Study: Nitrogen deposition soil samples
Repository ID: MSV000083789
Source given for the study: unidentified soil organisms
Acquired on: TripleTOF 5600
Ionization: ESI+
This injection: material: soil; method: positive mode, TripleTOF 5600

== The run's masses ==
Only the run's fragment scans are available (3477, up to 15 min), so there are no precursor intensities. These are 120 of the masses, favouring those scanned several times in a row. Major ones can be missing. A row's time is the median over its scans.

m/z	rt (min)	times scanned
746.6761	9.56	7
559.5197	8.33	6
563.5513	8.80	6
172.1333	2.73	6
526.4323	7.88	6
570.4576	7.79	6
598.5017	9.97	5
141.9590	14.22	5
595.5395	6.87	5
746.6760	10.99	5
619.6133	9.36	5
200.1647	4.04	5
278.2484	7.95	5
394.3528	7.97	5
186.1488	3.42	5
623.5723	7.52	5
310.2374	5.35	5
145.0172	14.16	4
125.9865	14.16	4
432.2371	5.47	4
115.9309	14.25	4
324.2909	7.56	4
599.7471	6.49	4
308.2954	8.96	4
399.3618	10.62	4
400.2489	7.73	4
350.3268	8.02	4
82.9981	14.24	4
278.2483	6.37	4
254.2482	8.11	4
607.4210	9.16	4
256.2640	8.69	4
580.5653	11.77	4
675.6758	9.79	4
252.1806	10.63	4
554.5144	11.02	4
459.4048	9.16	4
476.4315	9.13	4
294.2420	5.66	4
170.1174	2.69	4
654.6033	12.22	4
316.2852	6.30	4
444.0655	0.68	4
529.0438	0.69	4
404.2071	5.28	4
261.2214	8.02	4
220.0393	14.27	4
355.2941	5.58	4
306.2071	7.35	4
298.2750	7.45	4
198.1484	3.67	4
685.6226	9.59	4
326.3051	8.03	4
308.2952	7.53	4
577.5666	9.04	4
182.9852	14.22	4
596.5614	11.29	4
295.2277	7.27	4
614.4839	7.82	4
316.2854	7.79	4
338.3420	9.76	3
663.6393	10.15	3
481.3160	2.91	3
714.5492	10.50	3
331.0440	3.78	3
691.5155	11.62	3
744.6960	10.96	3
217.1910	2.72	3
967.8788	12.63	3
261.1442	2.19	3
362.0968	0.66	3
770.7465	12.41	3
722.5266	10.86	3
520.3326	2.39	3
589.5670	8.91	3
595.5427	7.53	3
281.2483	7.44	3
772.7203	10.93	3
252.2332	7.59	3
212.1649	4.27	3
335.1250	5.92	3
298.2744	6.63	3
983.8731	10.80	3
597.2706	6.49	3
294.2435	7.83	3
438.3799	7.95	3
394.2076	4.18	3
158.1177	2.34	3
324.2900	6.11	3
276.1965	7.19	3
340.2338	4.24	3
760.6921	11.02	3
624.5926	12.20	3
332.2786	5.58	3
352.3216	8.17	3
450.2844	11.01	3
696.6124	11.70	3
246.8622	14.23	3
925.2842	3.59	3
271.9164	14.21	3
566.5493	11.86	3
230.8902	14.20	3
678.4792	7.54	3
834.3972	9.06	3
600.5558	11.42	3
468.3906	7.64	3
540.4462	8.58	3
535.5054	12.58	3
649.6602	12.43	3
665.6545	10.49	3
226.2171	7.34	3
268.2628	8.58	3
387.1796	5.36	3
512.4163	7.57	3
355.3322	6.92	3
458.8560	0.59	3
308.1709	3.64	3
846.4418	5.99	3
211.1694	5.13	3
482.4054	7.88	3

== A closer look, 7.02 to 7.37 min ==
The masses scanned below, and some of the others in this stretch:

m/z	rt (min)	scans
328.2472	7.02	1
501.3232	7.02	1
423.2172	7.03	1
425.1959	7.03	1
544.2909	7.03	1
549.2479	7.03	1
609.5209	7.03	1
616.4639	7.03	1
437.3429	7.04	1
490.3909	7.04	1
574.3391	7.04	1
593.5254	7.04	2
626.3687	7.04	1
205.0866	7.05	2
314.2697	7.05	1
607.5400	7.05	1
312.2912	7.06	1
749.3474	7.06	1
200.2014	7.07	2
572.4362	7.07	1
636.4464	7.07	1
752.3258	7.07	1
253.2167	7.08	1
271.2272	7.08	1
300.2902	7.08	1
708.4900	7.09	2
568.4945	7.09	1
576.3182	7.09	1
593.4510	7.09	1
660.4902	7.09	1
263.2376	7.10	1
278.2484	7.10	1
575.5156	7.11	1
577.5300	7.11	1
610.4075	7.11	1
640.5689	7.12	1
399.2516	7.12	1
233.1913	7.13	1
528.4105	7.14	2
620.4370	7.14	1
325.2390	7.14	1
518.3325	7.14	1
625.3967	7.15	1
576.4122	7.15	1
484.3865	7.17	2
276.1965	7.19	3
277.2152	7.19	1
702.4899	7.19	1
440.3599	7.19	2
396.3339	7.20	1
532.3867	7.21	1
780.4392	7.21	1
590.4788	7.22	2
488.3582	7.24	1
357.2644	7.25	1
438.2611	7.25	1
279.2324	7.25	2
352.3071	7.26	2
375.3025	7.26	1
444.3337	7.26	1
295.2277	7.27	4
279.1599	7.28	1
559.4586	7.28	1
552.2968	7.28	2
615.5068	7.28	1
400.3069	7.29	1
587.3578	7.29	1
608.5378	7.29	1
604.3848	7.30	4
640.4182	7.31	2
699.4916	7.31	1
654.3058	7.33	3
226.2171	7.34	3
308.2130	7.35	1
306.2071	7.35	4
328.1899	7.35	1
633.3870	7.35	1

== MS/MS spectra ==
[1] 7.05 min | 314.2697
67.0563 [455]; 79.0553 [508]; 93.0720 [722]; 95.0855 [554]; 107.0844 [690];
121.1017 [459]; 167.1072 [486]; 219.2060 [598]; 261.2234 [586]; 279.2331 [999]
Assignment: Likely formula C18H32O3 ([M+NH4]+, ion C18H36NO3+).
Peak assignments: 79.0553 = C6H7+; 95.0855 = C7H11+; 107.0844 = C8H11+; 121.1017 = C9H13+; 167.1072 = C10H15O2+; 261.2234 = C18H29O+ (loss of 2 H2O + NH3); 279.2331 = C18H31O2+ (loss of H2O + NH3)

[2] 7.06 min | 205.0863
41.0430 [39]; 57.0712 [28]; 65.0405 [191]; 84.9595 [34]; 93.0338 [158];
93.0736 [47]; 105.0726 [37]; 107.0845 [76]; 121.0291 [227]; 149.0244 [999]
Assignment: The ion is C12H13O3+. Likely class: Benzene and substituted derivatives.
Peak assignments: 93.0338 = C6H5O+; 107.0845 = C8H11+ (loss of C4H2O3); 121.0291 = C7H5O2+ (loss of C5H8O); 149.0244 = C8H5O3+ (loss of C4H8)

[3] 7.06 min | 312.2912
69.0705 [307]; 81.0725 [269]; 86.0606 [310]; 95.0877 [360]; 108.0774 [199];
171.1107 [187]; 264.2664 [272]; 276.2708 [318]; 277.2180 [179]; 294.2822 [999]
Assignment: Mass differences fit H2O to 294.2822, 2 H2O to 276.2708. By mass alone: 86.0606 C4H8NO+, 69.0705 C5H9+.

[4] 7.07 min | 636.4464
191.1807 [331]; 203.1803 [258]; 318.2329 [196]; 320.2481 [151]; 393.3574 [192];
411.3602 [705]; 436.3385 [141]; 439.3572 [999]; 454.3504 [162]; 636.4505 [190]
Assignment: Tentatively CC1(C)CCC2(C(=O)OC3OC(CO)C(O)C(O)C3O)CCC3(C)C(=CCC4C5(C)CCC(O)C(C)(C)C5CCC43C)C2C1 or a related isomer (C36H58O8, [M+NH4]+).
Peak assignments: 191.1807 = C14H23+; 203.1803 = C15H23+; 411.3602 = C29H47O+; 439.3572 = C30H47O2+; 454.3504 = C26H48NO5+; 636.4505 = C36H62NO8+ (precursor)

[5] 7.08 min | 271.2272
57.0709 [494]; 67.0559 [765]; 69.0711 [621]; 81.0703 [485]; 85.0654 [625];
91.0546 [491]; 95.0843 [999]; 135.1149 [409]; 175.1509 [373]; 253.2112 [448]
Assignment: The ion is C16H31O3+.
Peak assignments: 57.0709 = C4H9+; 69.0711 = C5H9+; 81.0703 = C6H9+; 85.0654 = C5H9O+; 91.0546 = C7H7+; 95.0843 = C7H11+

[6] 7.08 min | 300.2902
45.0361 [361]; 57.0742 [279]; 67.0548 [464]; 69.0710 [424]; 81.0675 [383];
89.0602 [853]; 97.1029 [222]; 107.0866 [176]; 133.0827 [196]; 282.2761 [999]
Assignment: The ion is C18H38NO2+.

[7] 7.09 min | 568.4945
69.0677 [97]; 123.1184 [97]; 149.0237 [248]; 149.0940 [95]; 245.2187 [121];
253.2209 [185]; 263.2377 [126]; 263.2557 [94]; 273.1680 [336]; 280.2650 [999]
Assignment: Ion formula probably C34H66NO5+.
Peak assignments: 123.1184 = C9H15+; 149.0237 = C8H5O3+; 263.2377 = C18H31O+; 273.1680 = C14H25O5+; 280.2650 = C18H34NO+

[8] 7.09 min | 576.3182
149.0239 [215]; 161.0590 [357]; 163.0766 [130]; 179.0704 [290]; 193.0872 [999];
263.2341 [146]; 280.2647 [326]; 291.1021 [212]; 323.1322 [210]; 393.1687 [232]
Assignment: The ion is C31H46NO9+.
Peak assignments: 149.0239 = C8H5O3+; 161.0590 = C10H9O2+; 163.0766 = C10H11O2+; 179.0704 = C10H11O3+; 193.0872 = C11H13O3+; 280.2647 = C18H34NO+; 291.1021 = C19H15O3+; 323.1322 = C13H23O9+

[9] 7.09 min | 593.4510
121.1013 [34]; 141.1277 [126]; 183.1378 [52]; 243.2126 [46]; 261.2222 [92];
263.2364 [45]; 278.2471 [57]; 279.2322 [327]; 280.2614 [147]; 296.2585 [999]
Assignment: Candidate ion formulas, none certain: C34H61N2O6+ 0.21.

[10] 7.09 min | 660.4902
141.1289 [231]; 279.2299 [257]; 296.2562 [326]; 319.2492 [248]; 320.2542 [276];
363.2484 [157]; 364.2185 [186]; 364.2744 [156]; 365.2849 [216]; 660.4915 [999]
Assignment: By mass alone: 141.1289 C9H17O+.

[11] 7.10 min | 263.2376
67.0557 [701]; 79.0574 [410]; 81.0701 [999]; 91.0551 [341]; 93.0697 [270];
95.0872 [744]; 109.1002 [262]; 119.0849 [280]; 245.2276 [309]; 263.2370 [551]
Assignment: The ion is C18H31O+. Likely class: Fatty Acyls.
Peak assignments: 67.0557 = C5H7+; 81.0701 = C6H9+; 91.0551 = C7H7+; 93.0697 = C7H9+; 95.0872 = C7H11+; 109.1002 = C8H13+; 119.0849 = C9H11+; 245.2276 = C18H29+ (loss of H2O); 263.2370 = C18H31O+ (precursor)

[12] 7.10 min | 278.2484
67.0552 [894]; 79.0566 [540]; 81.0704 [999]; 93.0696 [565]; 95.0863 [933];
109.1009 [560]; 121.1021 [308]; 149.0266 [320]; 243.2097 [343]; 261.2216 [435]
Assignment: The ion is C18H32NO+.
Peak assignments: 67.0552 = C5H7+; 81.0704 = C6H9+; 93.0696 = C7H9+; 95.0863 = C7H11+; 109.1009 = C8H13+; 121.1021 = C9H13+; 243.2097 = C18H27+ (loss of H2O + NH3); 261.2216 = C18H29O+ (loss of NH3)

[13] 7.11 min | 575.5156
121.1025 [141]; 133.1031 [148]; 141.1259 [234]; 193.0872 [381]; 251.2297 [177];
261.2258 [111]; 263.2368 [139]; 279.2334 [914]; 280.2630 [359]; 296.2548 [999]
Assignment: By mass alone: 121.1025 C9H13+.

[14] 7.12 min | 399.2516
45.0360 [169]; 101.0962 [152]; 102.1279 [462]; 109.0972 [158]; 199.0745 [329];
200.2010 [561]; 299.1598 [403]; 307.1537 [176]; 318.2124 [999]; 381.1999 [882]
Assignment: The ion is C18H40O7P+. Some main peaks are unassigned, so the spectrum may be mixed.

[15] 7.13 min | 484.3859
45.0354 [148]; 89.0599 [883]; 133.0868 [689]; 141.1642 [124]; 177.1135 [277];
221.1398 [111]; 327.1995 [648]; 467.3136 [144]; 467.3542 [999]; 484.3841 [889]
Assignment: Tentatively CCCCCCCCCCOCCOCCOCCOCCOCCOCCOCCO or a related isomer (C24H50O8, [M+NH4]+).
Peak assignments: 89.0599 = C4H9O2+; 133.0868 = C6H13O3+; 141.1642 = C10H21+; 177.1135 = C8H17O4+; 221.1398 = C10H21O5+; 327.1995 = C14H31O8+; 467.3542 = C24H51O8+ (loss of NH3); 484.3841 = C24H54NO8+ (precursor)

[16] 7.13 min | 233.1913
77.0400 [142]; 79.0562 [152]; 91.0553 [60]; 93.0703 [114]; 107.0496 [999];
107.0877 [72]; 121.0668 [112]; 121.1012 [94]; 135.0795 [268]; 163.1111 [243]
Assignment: The ion is C16H25O+.
Peak assignments: 77.0400 = C6H5+; 91.0553 = C7H7+; 93.0703 = C7H9+; 107.0496 = C7H7O+; 121.1012 = C9H13+; 135.0795 = C9H11O+ (loss of C7H14); 163.1111 = C11H15O+ (loss of C5H10)

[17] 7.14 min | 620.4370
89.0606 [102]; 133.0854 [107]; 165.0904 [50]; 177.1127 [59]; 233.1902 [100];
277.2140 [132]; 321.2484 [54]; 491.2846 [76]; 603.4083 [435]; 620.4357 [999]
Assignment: Tentatively Igepal CA, CC(C)(C)CC(C)(C)c1ccc(OCCOCCOCCOCCOCCOCCOCCOCCOCCO)cc1 or a related isomer (C32H58O10, [M+NH4]+). Likely class: Benzene and substituted derivatives.
Candidates for C32H58O10 [M+NH4]+, with the chance of each: Igepal CA, CC(C)(C)CC(C)(C)c1ccc(OCCOCCOCCOCCOCCOCCOCCOCCOCCO)cc1: 0.41; CCCCCCCCc1ccc(OCCOCCOCCOCCOCCOCCOCCOCCOCCO)cc1: 0.08; none of these: 0.51
Peak assignments: 89.0606 = C4H9O2+; 133.0854 = C6H13O3+; 165.0904 = C10H13O2+; 177.1127 = C8H17O4+; 233.1902 = C16H25O+; 277.2140 = C18H29O2+; 491.2846 = C24H43O10+; 603.4083 = C32H59O10+ (loss of NH3); 620.4357 = C32H62NO10+ (precursor)

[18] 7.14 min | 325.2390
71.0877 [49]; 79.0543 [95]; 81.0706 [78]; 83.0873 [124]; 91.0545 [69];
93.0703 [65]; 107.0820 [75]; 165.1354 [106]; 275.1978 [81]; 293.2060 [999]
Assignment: The ion is C19H33O4+. This scan alone may not settle the call. Some main peaks are unassigned, so the spectrum may be mixed.

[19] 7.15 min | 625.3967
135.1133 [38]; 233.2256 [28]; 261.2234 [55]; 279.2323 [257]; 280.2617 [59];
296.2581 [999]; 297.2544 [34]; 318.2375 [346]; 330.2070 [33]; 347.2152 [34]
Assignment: Appears at about the same time as scan 17, and the two masses fit one molecule, C32H58O10, as [M+NH4]+ there and [M+Na]+ here. So this ion is probably C32H58NaO10+.

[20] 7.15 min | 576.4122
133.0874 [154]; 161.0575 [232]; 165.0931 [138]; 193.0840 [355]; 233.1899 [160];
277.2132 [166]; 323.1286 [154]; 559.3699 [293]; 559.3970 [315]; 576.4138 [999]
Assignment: The ion is C30H58NO9+. This scan alone may not settle the call.

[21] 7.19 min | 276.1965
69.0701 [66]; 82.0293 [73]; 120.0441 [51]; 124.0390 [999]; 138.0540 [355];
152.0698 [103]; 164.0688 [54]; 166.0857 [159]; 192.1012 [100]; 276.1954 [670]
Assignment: Likely formula C17H25NO2 ([M+H]+, ion C17H26NO2+).
Candidates for C17H25NO2 [M+H]+, with the chance of each: CCC1Oc2cc[nH]c(=O)c2C2C(C)CC(C)CC12C: 0.20; CC1CC(C)C2c3c(ccn(O)c3=O)CC(C)C2(C)C1: 0.09; none of these: 0.71
Peak assignments: 69.0701 = C5H9+; 82.0293 = C4H4NO+; 120.0441 = C7H6NO+; 124.0390 = C6H6NO2+; 138.0540 = C7H8NO2+; 152.0698 = C8H10NO2+; 166.0857 = C9H12NO2+; 192.1012 = C11H14NO2+ (loss of C6H12); 276.1954 = C17H26NO2+ (precursor)

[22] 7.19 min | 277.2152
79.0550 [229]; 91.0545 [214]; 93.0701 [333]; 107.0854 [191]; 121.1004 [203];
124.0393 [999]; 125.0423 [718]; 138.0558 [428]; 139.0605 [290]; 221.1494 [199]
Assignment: Ion formula probably C18H29O2+.

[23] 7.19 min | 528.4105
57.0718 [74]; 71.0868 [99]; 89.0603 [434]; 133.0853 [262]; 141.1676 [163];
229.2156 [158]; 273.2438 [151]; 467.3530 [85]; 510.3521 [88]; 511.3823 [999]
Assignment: Likely formula C26H54O9 ([M+NH4]+, ion C26H58NO9+). Likely class: Organooxygen compounds.
Candidates for C26H54O9 [M+NH4]+, with the chance of each: CCCCCCCCCCOCCOCCOCCOCCOCCOCCOCCOCCO: 0.49; CC(C)CCCCCCCOCCOCCOCCOCCOCCOCCOCCOCCO: 0.05; none of these: 0.46
Peak assignments: 71.0868 = C5H11+; 89.0603 = C4H9O2+; 133.0853 = C6H13O3+; 229.2156 = C14H29O2+; 273.2438 = C16H33O3+; 511.3823 = C26H55O9+ (loss of NH3)

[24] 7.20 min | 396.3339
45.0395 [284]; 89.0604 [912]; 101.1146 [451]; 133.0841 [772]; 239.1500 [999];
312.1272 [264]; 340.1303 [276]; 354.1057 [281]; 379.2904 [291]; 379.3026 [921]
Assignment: Ion formula probably C20H46NO6+.
Peak assignments: 89.0604 = C4H9O2+; 239.1500 = C10H23O6+; 379.3026 = C20H43O6+ (loss of NH3)

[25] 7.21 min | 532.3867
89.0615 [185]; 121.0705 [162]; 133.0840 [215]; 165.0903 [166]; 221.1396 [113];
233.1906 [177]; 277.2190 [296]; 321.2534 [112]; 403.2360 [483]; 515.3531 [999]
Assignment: The ion is C28H54NO8+. This scan alone may not settle the call.

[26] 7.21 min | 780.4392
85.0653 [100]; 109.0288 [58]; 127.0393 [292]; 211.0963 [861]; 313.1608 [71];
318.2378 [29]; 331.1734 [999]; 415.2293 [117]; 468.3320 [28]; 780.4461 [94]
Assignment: Likely formula C37H62O16 ([M+NH4]+, ion C37H66NO16+).
Candidates for C37H62O16 [M+NH4]+, with the chance of each: CC(C)CC(=O)OC1C(CO)OC(OC2(CO)OC(CO)C(OC(=O)CC(C)C)C2OC(=O)CC(C)C)C(OC(=O)CC(C)C)C1OC(=O)CC(C)C: 0.28; CC(C)CC(=O)OCC1OC(COC(=O)CC(C)C)(OC2OC(CO)C(OC(=O)CC(C)C)C(OC(=O)CC(C)C)C2OC(=O)CC(C)C)C(O)C1O: 0.09; CC(C)CC(=O)OCC1OC(CO)(OC2OC(CO)C(OC(=O)CC(C)C)C(O)C2OC(=O)CC(C)C)C(OC(=O)CC(C)C)C1OC(=O)CC(C)C: 0.05; CC(C)CC(=O)OCC1OC(OC2(CO)OC(COC(=O)CC(C)C)C(OC(=O)CC(C)C)C2OC(=O)CC(C)C)C(OC(=O)CC(C)C)C(O)C1O: 0.04; none of these: 0.54
Peak assignments: 85.0653 = C5H9O+; 109.0288 = C6H5O2+; 127.0393 = C6H7O3+; 211.0963 = C11H15O4+; 313.1608 = C23H21O+; 331.1734 = C16H27O7+; 780.4461 = C37H66NO16+ (precursor)

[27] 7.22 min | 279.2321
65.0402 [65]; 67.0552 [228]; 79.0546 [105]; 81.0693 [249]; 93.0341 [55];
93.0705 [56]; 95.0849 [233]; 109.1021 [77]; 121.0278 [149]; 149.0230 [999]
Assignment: The ion is C18H31O2+. Some main peaks are unassigned, so the spectrum may be mixed.

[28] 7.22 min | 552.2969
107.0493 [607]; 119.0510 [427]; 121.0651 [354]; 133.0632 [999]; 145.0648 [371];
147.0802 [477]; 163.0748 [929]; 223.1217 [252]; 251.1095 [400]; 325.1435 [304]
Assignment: Ion formula probably C32H42NO7+.
Peak assignments: 107.0493 = C7H7O+; 121.0651 = C8H9O+; 145.0648 = C10H9O+; 147.0802 = C10H11O+; 163.0748 = C10H11O2+; 325.1435 = C20H21O4+

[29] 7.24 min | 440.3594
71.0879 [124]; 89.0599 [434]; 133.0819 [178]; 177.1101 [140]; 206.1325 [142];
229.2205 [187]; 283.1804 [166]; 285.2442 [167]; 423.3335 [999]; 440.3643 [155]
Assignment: Likely formula C22H46O7 ([M+NH4]+, ion C22H50NO7+). Likely class: Organooxygen compounds. This scan alone may not settle the call.
Candidates for C22H46O7 [M+NH4]+, with the chance of each: CCCCCCCCCCOCCOCCOCCOCCOCCOCCO: 0.37; CCCCCCCCC(C)OCCOCCOCCOCCOCCOCCO (in silico): 0.04; CCCCCC(CCC)COCCOCCOCCOCCOCCOCCO: 0.04; none of these: 0.55
Peak assignments: 89.0599 = C4H9O2+; 423.3335 = C22H47O7+ (loss of NH3)

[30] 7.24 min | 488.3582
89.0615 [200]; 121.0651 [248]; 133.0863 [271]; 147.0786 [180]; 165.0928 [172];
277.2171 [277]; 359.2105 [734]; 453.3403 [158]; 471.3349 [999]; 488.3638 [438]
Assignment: Likely CC(C)(C)CC(C)(C)c1ccc(OCCOCCOCCOCCOCCOCCO)cc1 (C26H46O7, [M+NH4]+). Likely class: Benzene and substituted derivatives.
Candidates for C26H46O7 [M+NH4]+, with the chance of each: CC(C)(C)CC(C)(C)c1ccc(OCCOCCOCCOCCOCCOCCO)cc1: 0.77; none of these: 0.23
Peak assignments: 121.0651 = C8H9O+; 165.0928 = C10H13O2+; 471.3349 = C26H47O7+ (loss of NH3); 488.3638 = C26H50NO7+ (precursor)

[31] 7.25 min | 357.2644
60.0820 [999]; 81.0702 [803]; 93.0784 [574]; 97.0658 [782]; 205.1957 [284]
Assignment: Likely formula C18H38O5 ([M+Na]+, ion C18H38NaO5+). Likely class: Organooxygen compounds. This ion alone may not settle the call.
Peak assignments: 81.0702 = C6H9+; 97.0658 = C6H9O+; 205.1957 = C15H25+

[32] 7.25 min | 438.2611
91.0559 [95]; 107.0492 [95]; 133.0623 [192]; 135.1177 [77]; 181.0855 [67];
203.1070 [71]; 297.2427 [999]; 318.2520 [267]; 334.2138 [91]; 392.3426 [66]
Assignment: Ion formula probably C22H41KNO5+. This ion alone may not settle the call.
Peak assignments: 91.0559 = C7H7+; 107.0492 = C7H7O+; 135.1177 = C10H15+; 181.0855 = C10H13O3+; 203.1070 = C13H15O2+; 297.2427 = C18H33O3+; 334.2138 = C18H33KNO2+

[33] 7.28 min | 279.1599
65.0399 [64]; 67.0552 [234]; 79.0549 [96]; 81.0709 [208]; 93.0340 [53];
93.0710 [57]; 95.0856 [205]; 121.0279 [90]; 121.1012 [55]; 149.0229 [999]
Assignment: [M+H]+ of C16H22O4. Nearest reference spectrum Dibutyl phthalate, C(C)CCOC(=O)c1ccccc1C(=O)OCCCC; the fit is partial, so an isomer is as likely.
Peak assignments: 67.0552 = C5H7+; 79.0549 = C6H7+; 81.0709 = C6H9+; 95.0856 = C7H11+; 121.0279 = C7H5O2+; 121.1012 = C9H13+; 149.0229 = C8H5O3+

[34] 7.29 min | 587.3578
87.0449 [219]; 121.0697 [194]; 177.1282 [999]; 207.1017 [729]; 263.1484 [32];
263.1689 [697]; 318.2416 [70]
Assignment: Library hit: Cc1cc(CCC(=O)OCCOCCOCCOC(=O)CCc2cc(C)c(O)c(C(C)(C)C)c2)cc(C(C)(C)C)c1O; C34H50O8; [M+H]+.
Peak assignments: 87.0449 = C4H7O2+; 177.1282 = C12H17O+; 207.1017 = C12H15O3+

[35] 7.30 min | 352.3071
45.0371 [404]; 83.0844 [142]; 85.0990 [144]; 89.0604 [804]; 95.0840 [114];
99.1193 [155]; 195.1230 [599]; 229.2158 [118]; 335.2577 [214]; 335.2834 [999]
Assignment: Appears at about the same time as scan 31, and together they fit one molecule, C18H38O5, as [M+Na]+ there and [M+NH4]+ here. The ion is then C18H42NO5+.

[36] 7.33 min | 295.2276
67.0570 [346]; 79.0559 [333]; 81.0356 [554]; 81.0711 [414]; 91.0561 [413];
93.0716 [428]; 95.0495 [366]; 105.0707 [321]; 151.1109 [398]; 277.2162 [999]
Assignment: The ion is C18H31O3+.
Peak assignments: 79.0559 = C6H7+; 81.0711 = C6H9+; 93.0716 = C7H9+; 95.0495 = C6H7O+; 105.0707 = C8H9+; 151.1109 = C10H15O+; 277.2162 = C18H29O2+ (loss of H2O)

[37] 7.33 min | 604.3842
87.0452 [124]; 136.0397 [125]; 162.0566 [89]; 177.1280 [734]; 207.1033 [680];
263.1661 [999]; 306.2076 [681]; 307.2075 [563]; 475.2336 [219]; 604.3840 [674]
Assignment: The ion is C34H54NO8+. Likely class: Benzene and substituted derivatives.
Peak assignments: 87.0452 = C4H7O2+; 162.0566 = C9H8NO2+; 177.1280 = C12H17O+; 207.1033 = C12H15O3+; 263.1661 = C16H23O3+; 306.2076 = C18H28NO3+; 307.2075 = C22H27O+; 475.2336 = C26H35O8+; 604.3840 = C34H54NO8+ (precursor)

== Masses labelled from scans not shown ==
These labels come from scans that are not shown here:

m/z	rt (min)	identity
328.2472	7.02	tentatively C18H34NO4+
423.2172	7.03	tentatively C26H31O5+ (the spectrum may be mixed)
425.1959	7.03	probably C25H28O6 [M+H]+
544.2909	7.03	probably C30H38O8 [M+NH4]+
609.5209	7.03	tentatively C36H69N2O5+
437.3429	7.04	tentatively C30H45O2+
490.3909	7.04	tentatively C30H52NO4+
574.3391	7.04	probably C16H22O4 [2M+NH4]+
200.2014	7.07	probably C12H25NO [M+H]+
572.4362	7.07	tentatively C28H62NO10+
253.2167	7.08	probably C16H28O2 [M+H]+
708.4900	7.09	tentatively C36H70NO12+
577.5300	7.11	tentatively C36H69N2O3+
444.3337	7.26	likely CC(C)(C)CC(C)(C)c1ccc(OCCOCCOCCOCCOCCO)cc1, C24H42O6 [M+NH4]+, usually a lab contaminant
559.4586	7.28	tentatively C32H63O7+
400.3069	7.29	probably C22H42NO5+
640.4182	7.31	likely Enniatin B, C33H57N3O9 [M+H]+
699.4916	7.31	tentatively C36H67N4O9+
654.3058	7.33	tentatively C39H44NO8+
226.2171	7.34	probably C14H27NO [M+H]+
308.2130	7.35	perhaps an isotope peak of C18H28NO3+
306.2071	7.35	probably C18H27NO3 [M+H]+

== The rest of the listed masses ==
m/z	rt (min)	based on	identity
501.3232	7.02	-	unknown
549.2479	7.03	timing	probably [M+Na]+ of the molecule that gives 544.2909 (C30H38O8)
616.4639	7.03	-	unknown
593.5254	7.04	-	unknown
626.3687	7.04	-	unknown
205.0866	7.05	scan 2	C12H13O3+
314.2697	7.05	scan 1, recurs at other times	probably C18H32O3 [M+NH4]+ (perhaps background, or a peak's tail)
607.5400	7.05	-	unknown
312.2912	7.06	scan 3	unknown
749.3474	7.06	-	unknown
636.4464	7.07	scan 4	tentatively CC1(C)CCC2(C(=O)OC3OC(CO)C(O)C(O)C3O)CCC3(C)C(=CCC4C5(C)CCC(O)C(C)(C)C5CCC43C)C2C1 or an isomer, C36H58O8 [M+NH4]+
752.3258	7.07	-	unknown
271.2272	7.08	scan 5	C16H31O3+
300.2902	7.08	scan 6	probably C18H38NO2+
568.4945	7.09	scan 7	tentatively C34H66NO5+
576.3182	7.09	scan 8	C31H46NO9+
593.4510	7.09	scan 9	unknown
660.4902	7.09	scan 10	unknown
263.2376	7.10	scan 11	C18H31O+
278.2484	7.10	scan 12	C18H32NO+
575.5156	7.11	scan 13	unknown
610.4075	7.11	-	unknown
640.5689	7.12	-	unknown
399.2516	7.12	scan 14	probably C18H40O7P+ (the spectrum may be mixed)
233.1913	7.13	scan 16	C16H25O+
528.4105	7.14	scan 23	probably C26H54O9 [M+NH4]+, in a PEG-type series, so probably a contaminant
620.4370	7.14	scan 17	tentatively Igepal CA or an isomer, C32H58O10 [M+NH4]+, usually a lab contaminant
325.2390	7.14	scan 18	probably C19H33O4+ (the spectrum may be mixed)
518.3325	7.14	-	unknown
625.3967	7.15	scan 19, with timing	probably [M+Na]+ of the molecule that gives 620.4370 (tentatively Igepal CA or an isomer), usually a lab contaminant
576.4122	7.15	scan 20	probably C30H58NO9+
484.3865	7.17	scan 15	tentatively CCCCCCCCCCOCCOCCOCCOCCOCCOCCOCCO or an isomer, C24H50O8 [M+NH4]+, usually a lab contaminant
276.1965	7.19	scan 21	probably C17H25NO2 [M+H]+
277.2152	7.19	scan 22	tentatively C18H29O2+
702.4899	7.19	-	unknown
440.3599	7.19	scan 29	probably C22H46O7 [M+NH4]+, in a PEG-type series, so probably a contaminant
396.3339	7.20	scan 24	tentatively C20H46NO6+, in a PEG-type series, so probably a contaminant
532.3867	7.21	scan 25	probably C28H54NO8+
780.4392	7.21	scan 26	probably C37H62O16 [M+NH4]+
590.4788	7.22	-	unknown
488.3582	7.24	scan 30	likely CC(C)(C)CC(C)(C)c1ccc(OCCOCCOCCOCCOCCOCCO)cc1, C26H46O7 [M+NH4]+, usually a lab contaminant
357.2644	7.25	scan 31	probably C18H38O5 [M+Na]+
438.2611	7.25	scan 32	tentatively C22H41KNO5+
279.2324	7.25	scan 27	probably C18H31O2+ (the spectrum may be mixed)
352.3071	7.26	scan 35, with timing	probably [M+NH4]+ of the molecule that gives 357.2644 (C18H38O5)
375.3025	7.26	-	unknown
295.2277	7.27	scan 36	C18H31O3+
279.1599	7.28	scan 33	tentatively Dibutyl phthalate or an isomer, C16H22O4 [M+H]+, usually a lab contaminant
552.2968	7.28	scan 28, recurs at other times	tentatively C32H42NO7+ (perhaps background, or a peak's tail)
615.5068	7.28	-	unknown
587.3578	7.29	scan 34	putatively Cc1cc(CCC(=O)OCCOCCOCCOC(=O)CCc2cc(C)c(O)c(C(C)(C)C)c2)cc(C(C)(C)C)c1O, C34H50O8 [M+H]+, usually a lab contaminant
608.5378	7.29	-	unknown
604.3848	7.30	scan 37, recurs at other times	C34H54NO8+ (perhaps background, or a peak's tail)
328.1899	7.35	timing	probably [M+Na]+ of the molecule that gives 306.2071 (C18H27NO3)
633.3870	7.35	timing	probably [2M+Na]+ of the molecule that gives 306.2071 (C18H27NO3)

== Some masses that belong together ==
- At 7.03 min, 2 masses probably come from one molecule, C30H38O8: 544.2909 [M+NH4]+ and 549.2479 [M+Na]+.
- At 7.14 min, 2 masses probably come from one molecule, tentatively Igepal CA or an isomer (C32H58O10), usually a lab contaminant: 620.4370 [M+NH4]+ and 625.3967 [M+Na]+.
- At 7.25 min, 2 masses probably come from one molecule, C18H38O5: 357.2644 [M+Na]+ and 352.3071 [M+NH4]+.
- At 7.35 min, 3 masses probably come from one molecule, C18H27NO3: 306.2071 [M+H]+, 328.1899 [M+Na]+ and 633.3870 [2M+Na]+.